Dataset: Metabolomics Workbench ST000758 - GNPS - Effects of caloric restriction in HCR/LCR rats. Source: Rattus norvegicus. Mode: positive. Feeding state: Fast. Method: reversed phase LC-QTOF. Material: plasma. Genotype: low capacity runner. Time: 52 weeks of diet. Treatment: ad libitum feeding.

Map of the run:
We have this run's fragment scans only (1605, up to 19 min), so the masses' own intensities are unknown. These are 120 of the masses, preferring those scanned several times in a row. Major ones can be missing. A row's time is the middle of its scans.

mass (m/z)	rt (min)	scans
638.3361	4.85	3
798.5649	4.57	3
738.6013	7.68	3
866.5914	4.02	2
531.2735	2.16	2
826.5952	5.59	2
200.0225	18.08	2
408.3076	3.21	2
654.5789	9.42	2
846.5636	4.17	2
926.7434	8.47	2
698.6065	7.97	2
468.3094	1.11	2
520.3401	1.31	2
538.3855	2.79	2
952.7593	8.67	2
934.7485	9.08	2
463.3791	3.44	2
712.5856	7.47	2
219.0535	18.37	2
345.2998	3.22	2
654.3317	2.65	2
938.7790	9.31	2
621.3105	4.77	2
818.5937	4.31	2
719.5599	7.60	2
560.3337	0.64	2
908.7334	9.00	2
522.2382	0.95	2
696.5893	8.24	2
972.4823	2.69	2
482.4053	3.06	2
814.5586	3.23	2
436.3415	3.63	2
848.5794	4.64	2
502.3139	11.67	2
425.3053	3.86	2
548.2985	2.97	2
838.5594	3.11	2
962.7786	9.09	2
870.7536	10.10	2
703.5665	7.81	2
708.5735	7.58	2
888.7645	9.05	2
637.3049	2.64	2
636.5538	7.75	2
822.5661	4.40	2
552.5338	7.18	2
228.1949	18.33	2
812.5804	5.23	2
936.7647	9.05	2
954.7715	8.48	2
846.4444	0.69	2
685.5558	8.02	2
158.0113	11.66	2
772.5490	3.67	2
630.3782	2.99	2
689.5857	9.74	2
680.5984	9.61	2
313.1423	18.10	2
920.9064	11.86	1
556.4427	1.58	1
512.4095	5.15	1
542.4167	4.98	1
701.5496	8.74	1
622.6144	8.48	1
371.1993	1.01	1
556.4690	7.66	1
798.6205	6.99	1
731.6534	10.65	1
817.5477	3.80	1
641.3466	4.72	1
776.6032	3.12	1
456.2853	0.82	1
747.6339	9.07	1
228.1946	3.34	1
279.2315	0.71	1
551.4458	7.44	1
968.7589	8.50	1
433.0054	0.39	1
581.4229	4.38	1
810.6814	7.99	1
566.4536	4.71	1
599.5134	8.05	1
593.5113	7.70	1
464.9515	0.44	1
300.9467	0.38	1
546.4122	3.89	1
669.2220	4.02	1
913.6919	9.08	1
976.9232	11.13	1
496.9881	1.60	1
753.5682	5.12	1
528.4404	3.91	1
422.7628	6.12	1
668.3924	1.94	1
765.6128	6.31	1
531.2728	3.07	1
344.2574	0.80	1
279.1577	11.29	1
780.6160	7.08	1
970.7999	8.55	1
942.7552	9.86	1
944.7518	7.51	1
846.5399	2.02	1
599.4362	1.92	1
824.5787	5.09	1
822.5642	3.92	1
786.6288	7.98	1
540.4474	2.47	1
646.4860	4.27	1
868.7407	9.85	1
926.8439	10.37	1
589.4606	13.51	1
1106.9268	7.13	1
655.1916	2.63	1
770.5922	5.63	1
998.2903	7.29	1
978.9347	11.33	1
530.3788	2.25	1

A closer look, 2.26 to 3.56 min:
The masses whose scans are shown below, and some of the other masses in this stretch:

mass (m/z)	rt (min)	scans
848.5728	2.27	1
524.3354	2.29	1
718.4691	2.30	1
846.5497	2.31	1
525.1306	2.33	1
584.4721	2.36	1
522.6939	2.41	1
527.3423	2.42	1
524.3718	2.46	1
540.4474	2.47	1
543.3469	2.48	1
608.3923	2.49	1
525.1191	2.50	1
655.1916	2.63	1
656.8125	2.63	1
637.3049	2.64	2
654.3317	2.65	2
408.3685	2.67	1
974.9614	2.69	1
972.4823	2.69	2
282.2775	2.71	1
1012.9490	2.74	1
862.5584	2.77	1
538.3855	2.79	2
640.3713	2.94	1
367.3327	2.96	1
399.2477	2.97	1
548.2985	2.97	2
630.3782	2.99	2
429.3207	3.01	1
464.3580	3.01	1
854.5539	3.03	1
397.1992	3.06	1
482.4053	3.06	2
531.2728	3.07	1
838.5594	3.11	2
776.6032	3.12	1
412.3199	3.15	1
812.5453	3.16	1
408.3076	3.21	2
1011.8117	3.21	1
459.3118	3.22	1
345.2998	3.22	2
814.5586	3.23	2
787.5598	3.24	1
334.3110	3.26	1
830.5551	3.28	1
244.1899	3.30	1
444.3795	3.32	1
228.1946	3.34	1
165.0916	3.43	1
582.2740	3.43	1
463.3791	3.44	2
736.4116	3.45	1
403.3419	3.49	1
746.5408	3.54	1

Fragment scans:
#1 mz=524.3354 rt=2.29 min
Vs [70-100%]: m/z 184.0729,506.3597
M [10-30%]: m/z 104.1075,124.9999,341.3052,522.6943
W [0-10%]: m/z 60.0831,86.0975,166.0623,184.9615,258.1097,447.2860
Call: Likely formula C25H50NO8P ([M+H]+, ion C25H51NO8P+).
Peaks: 447.2860 = C23H44O6P+ loss of C2H7NO2; 341.3052 = C21H41O3+; 258.1097 = C8H21NO6P+; 184.0729 = C5H15NO4P+; 166.0623 = C5H13NO3P+; 124.9999 = C2H6O4P+; 104.1075 = C5H14NO+; 86.0975 = C5H12N+

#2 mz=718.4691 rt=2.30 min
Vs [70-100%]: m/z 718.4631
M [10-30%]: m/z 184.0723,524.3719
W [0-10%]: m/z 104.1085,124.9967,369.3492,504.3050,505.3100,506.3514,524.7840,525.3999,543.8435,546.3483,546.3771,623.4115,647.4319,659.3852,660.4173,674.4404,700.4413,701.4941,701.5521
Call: Tentative composition C37H69NO10P+. This scan alone may not settle the call.
Peaks: 718.4631 = C37H69NO10P+ precursor; 524.3719 = C26H55NO7P+; 184.0723 = C5H15NO4P+

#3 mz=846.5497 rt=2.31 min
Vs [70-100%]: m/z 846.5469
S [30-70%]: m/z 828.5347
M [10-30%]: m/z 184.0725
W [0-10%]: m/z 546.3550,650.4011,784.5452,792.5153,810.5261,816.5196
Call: Neutral losses: 2 H2O to 810.5261, 3 H2O to 792.5153.

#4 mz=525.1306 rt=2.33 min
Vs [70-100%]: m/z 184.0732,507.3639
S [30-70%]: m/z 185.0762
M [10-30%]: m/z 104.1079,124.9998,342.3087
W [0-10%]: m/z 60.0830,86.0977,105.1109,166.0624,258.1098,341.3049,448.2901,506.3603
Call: By mass alone: 104.1079 C5H14NO+, 86.0977 C5H12N+.

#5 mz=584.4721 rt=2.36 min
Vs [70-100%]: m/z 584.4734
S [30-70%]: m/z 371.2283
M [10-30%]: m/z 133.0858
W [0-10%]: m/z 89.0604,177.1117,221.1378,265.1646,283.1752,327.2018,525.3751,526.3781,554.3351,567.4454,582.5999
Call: [M+NH4]+ of C30H62O9; a weak lead is CCCCCCCCCCCCCCOCCOCCOCCOCCOCCOCCOCCOCCO or something close to it.
Peaks: 584.4734 = C30H66NO9+ precursor; 567.4454 = C30H63O9+ loss of NH3; 371.2283 = C16H35O9+; 327.2018 = C14H31O8+; 177.1117 = C8H17O4+; 133.0858 = C6H13O3+; 89.0604 = C4H9O2+
Ranked candidates for C30H62O9 [M+NH4]+: CCCCCCCCCCCCCCOCCOCCOCCOCCOCCOCCOCCOCCO, p=39%; CCCCCCCCCCCCC(C)OCCOCCOCCOCCOCCOCCOCCOCCO (in silico), p=5%; none of these, p=56%

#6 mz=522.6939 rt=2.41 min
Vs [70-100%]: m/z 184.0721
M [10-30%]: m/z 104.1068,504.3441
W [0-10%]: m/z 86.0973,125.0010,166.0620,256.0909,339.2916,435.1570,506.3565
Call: By mass alone: 104.1068 C5H14NO+, 86.0973 C5H12N+.

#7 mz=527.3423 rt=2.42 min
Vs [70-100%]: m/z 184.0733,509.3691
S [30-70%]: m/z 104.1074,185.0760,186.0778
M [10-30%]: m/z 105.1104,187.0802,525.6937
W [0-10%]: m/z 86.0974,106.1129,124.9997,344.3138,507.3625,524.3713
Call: By mass alone: 104.1074 C5H14NO+, 86.0974 C5H12N+.

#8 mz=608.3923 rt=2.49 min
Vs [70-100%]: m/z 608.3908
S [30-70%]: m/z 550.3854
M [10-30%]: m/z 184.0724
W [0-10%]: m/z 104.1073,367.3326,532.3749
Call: Tentatively the lipid PC 22:1;O (C30H58NO9P, [M+H]+).
Peaks: 608.3908 = C30H59NO9P+ precursor; 550.3854 = C28H57NO7P+ loss of C2H2O2; 532.3749 = C28H55NO6P+ loss of C2H4O3; 184.0724 = C5H15NO4P+

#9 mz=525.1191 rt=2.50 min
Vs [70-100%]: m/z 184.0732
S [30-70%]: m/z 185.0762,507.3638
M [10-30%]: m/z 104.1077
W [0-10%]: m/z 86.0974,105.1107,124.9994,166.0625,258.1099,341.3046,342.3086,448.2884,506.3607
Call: By mass alone: 104.1077 C5H14NO+, 86.0974 C5H12N+.

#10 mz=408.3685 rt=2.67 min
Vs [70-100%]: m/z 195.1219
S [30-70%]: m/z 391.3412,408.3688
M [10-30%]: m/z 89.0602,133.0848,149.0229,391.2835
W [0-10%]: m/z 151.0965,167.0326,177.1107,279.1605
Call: Likely formula C22H46O5 ([M+NH4]+, ion C22H50NO5+).
Peaks: 408.3688 = C22H50NO5+ precursor; 391.3412 = C22H47O5+ loss of NH3; 195.1219 = C8H19O5+
Ranked candidates for C22H46O5 [M+NH4]+: 2-[2-[2-(2-tetradecoxyethoxy)ethoxy]ethoxy]ethanol, CCCCCCCCCCCCCCOCCOCCOCCOCCO, p=50%; none of these, p=50%

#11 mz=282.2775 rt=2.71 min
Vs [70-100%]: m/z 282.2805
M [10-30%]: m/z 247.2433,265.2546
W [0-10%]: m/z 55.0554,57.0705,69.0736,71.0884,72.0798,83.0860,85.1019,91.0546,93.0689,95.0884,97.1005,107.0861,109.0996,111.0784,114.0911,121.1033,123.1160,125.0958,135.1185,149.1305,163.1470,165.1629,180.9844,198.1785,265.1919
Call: [M+H]+ of FA 18:1 amide, C18H35NO.
Peaks: 282.2805 = C18H36NO+ precursor; 265.2546 = C18H33O+ loss of NH3; 247.2433 = C18H31+ loss of H2O + NH3; 165.1629 = C12H21+; 125.0958 = C8H13O+; 123.1160 = C9H15+; 114.0911 = C6H12NO+; 107.0861 = C8H11+; 97.1005 = C7H13+; 93.0689 = C7H9+; 91.0546 = C7H7+; 85.1019 = C6H13+; 83.0860 = C6H11+; 72.0798 = C4H10N+; 57.0705 = C4H9+; 55.0554 = C4H7+

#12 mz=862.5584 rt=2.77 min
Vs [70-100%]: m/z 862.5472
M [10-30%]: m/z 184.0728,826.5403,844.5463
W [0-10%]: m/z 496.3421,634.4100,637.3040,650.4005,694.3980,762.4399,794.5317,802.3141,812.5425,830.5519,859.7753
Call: Neutral losses: H2O to 844.5463, 2 H2O to 826.5403.

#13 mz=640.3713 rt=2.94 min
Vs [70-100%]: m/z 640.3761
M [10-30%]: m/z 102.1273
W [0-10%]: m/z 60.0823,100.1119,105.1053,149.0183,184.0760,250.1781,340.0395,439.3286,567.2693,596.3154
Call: Tentative formulas, best first: C33H54NO11+ 0.09. By mass alone: 102.1273 C6H16N+, 100.1119 C6H14N+.

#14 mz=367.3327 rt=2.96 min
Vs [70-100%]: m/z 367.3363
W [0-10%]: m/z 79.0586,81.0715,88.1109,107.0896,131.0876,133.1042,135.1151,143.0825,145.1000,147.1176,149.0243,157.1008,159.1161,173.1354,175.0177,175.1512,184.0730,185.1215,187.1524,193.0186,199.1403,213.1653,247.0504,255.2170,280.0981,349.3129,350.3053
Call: Neutral losses: NH3 to 350.3053. By mass alone: 157.1008 C12H13+, 147.1176 C11H15+.

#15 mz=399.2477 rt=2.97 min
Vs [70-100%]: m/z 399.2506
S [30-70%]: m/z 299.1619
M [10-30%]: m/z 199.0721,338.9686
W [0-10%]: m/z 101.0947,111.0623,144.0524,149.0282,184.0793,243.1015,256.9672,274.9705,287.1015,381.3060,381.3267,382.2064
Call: Tri(butoxyethyl)phosphate, CCCCOCCOP(=O)(OCCOCCCC)OCCOCCCC or a close isomer (C18H39O7P, [M+H]+). Likely class: Organic phosphoric acids and derivatives.
Peaks: 399.2506 = C18H40O7P+ precursor; 299.1619 = C12H28O6P+; 199.0721 = C6H16O5P+
Ranked candidates for C18H39O7P [M+H]+: Tri(butoxyethyl)phosphate, CCCCOCCOP(=O)(OCCOCCCC)OCCOCCCC, p=46%; none of these, p=54%

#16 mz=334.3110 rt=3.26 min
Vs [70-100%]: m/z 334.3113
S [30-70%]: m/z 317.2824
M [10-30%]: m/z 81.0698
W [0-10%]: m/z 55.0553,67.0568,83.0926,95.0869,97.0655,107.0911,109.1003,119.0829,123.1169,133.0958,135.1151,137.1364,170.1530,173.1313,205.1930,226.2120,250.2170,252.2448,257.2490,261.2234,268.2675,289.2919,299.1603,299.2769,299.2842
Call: The ion is C22H40NO+.
Peaks: 334.3113 = C22H40NO+ precursor; 317.2824 = C22H37O+ loss of NH3; 261.2234 = C18H29O+ loss of C4H11N; 250.2170 = C16H28NO+ loss of C6H12; 170.1530 = C10H20NO+; 123.1169 = C9H15+; 109.1003 = C8H13+; 97.0655 = C6H9O+; 81.0698 = C6H9+; 55.0553 = C4H7+

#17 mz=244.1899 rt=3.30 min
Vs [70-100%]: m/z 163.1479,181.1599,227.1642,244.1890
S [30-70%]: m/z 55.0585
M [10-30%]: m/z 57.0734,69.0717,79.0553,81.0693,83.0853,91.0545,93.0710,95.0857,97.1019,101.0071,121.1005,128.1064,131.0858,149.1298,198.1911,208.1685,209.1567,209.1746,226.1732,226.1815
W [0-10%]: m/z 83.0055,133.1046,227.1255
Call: The ion is C13H26NO3+.
Peaks: 244.1890 = C13H26NO3+ precursor; 227.1642 = C13H23O3+ loss of NH3; 226.1815 = C13H24NO2+ loss of H2O; 208.1685 = C13H22NO+ loss of 2 H2O; 181.1599 = C12H21O+ loss of CH5NO2; 163.1479 = C12H19+; 131.0858 = C10H11+; 128.1064 = C7H14NO+; 121.1005 = C9H13+; 97.1019 = C7H13+; 95.0857 = C7H11+; 93.0710 = C7H9+; 91.0545 = C7H7+; 83.0853 = C6H11+; 81.0693 = C6H9+; 79.0553 = C6H7+

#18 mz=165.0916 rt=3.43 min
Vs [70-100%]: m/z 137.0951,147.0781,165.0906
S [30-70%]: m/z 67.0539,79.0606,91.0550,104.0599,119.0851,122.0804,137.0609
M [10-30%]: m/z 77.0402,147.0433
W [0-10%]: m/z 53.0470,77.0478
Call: Likely formula C10H12O2 ([M+H]+, ion C10H13O2+).
Peaks: 165.0906 = C10H13O2+ precursor; 137.0951 = C9H13O+ loss of CO; 137.0609 = C8H9O2+ loss of C2H4; 119.0851 = C9H11+ loss of CH2O2; 91.0550 = C7H7+ loss of C3H6O2; 67.0539 = C5H7+ loss of C5H6O2
Ranked candidates for C10H12O2 [M+H]+: 2,4,6-trimethylbenzoic acid, Cc1cc(C)c(C(=O)O)c(C)c1, p=14%; gibepyrone A, CC=C(C)c1ccc(C)c(=O)o1, p=9%; Thymoquinone, CC1=CC(=O)C(C(C)C)=CC1=O, p=4%; none of these, p=73%

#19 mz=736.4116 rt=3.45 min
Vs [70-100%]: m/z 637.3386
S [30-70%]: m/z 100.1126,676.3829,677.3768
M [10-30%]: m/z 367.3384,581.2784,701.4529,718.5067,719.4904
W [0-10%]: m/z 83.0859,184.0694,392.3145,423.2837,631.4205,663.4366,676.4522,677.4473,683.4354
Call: By mass alone: 100.1126 C6H14N+, 83.0859 C6H11+.

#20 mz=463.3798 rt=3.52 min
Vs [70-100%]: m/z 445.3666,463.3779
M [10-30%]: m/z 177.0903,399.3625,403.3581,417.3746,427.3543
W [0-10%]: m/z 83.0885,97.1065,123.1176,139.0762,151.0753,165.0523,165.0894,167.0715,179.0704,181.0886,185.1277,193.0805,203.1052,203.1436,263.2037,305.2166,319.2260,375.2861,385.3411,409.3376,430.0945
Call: Likely formula C29H50O4 ([M+H]+, ion C29H51O4+).
Peaks: 463.3779 = C29H51O4+ precursor; 445.3666 = C29H49O3+ loss of H2O; 427.3543 = C29H47O2+ loss of 2 H2O; 417.3746 = C28H49O2+ loss of CH2O2; 403.3581 = C27H47O2+ loss of C2H4O2; 399.3625 = C28H47O+ loss of CH2O2 + H2O; 177.0903 = C11H13O2+; 167.0715 = C9H11O3+
Ranked candidates for C29H50O4 [M+H]+: CC1=C(C)C(=O)C2(CCC(C)(O)CCCC(C)CCCC(C)CCCC(C)C)OC2(C)C1=O, p=12%; Alpha-Tocospiro A, CC(=O)C1(O)C(C)=C(C)C(=O)C12CCC(C)(CCCC(C)CCCC(C)CCCC(C)C)O2, p=11%; CC1=C(CCC(C)(O)CCCC(C)CCCC(C)CCCC(C)C)C(=O)C2(C)OC2(C)C1=O, p=11%; CC(=O)C12OC(C)(CCCC(C)CCCC(C)CCCC(C)C)CCC1(O)C(=O)C(C)=C2C, p=5%; CC1=C2CCC(C)(CCCC(C)CCCC(C)CCCC(C)C)OC23OC3(C)C(C)(O)C1=O, p=3%; none of these, p=58%

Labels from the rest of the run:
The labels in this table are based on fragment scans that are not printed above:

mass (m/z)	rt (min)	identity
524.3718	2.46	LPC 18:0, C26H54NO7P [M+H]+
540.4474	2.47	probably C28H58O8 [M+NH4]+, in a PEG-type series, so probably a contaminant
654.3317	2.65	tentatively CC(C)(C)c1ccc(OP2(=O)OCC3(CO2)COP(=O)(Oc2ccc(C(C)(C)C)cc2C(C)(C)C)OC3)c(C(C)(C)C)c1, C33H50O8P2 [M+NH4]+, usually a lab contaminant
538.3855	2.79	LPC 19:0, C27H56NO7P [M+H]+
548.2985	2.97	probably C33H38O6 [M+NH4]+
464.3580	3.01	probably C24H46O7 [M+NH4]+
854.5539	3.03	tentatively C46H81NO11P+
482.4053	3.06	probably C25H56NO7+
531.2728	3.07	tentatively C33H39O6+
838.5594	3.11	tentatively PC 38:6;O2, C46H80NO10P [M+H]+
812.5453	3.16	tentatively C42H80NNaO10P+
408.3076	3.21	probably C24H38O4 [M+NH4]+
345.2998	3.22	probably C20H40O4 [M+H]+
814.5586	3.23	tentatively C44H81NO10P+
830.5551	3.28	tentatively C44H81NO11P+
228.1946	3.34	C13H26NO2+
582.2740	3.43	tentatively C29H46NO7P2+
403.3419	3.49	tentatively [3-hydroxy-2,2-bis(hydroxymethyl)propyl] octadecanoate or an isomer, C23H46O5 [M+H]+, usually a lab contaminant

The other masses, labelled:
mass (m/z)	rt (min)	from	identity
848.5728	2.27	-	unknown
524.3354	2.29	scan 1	probably C25H50NO8P [M+H]+
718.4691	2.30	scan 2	tentatively C37H69NO10P+
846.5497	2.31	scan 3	unknown
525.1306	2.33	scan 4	unknown
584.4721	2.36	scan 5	tentatively CCCCCCCCCCCCCCOCCOCCOCCOCCOCCOCCOCCOCCO or an isomer, C30H62O9 [M+NH4]+, usually a lab contaminant
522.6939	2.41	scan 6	unknown
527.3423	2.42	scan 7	unknown
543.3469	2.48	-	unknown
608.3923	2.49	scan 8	tentatively PC 22:1;O, C30H58NO9P [M+H]+
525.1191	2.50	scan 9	unknown
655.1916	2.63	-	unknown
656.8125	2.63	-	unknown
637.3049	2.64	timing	probably [M+H]+ of the molecule that gives 654.3317 (C33H50O8P2), usually a lab contaminant
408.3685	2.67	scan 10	probably C22H46O5 [M+NH4]+, in a PEG-type series, so probably a contaminant
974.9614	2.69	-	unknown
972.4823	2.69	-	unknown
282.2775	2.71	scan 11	FA 18:1 amide, C18H35NO [M+H]+, usually a lab contaminant
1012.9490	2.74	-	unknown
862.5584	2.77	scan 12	unknown
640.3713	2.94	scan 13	unknown
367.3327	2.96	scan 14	unknown
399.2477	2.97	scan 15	Tri(butoxyethyl)phosphate or an isomer, C18H39O7P [M+H]+, usually a lab contaminant
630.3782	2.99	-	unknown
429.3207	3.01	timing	probably [M+H-H2O]+ of the molecule that gives 464.3580 (C24H46O7)
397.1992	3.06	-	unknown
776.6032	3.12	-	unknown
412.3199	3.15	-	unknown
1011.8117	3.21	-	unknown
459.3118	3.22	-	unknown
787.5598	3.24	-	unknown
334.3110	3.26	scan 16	C22H40NO+
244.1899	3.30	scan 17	C13H26NO3+
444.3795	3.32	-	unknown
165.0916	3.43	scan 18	probably C10H12O2 [M+H]+
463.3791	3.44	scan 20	probably C29H50O4 [M+H]+
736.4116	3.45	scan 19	unknown
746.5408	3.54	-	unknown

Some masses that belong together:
- At 2.65 min, 2 masses probably come from one molecule, tentatively CC(C)(C)c1ccc(OP2(=O)OCC3(CO2)COP(=O)(Oc2ccc(C(C)(C)C)cc2C(C)(C)C)OC3)c(C(C)(C)C)c1 (C33H50O8P2), usually a lab contaminant: 654.3317 [M+NH4]+ and 637.3049 [M+H]+.
- At 3.01 min, 2 masses probably come from one molecule, C24H46O7: 464.3580 [M+NH4]+ and 429.3207 [M+H-H2O]+.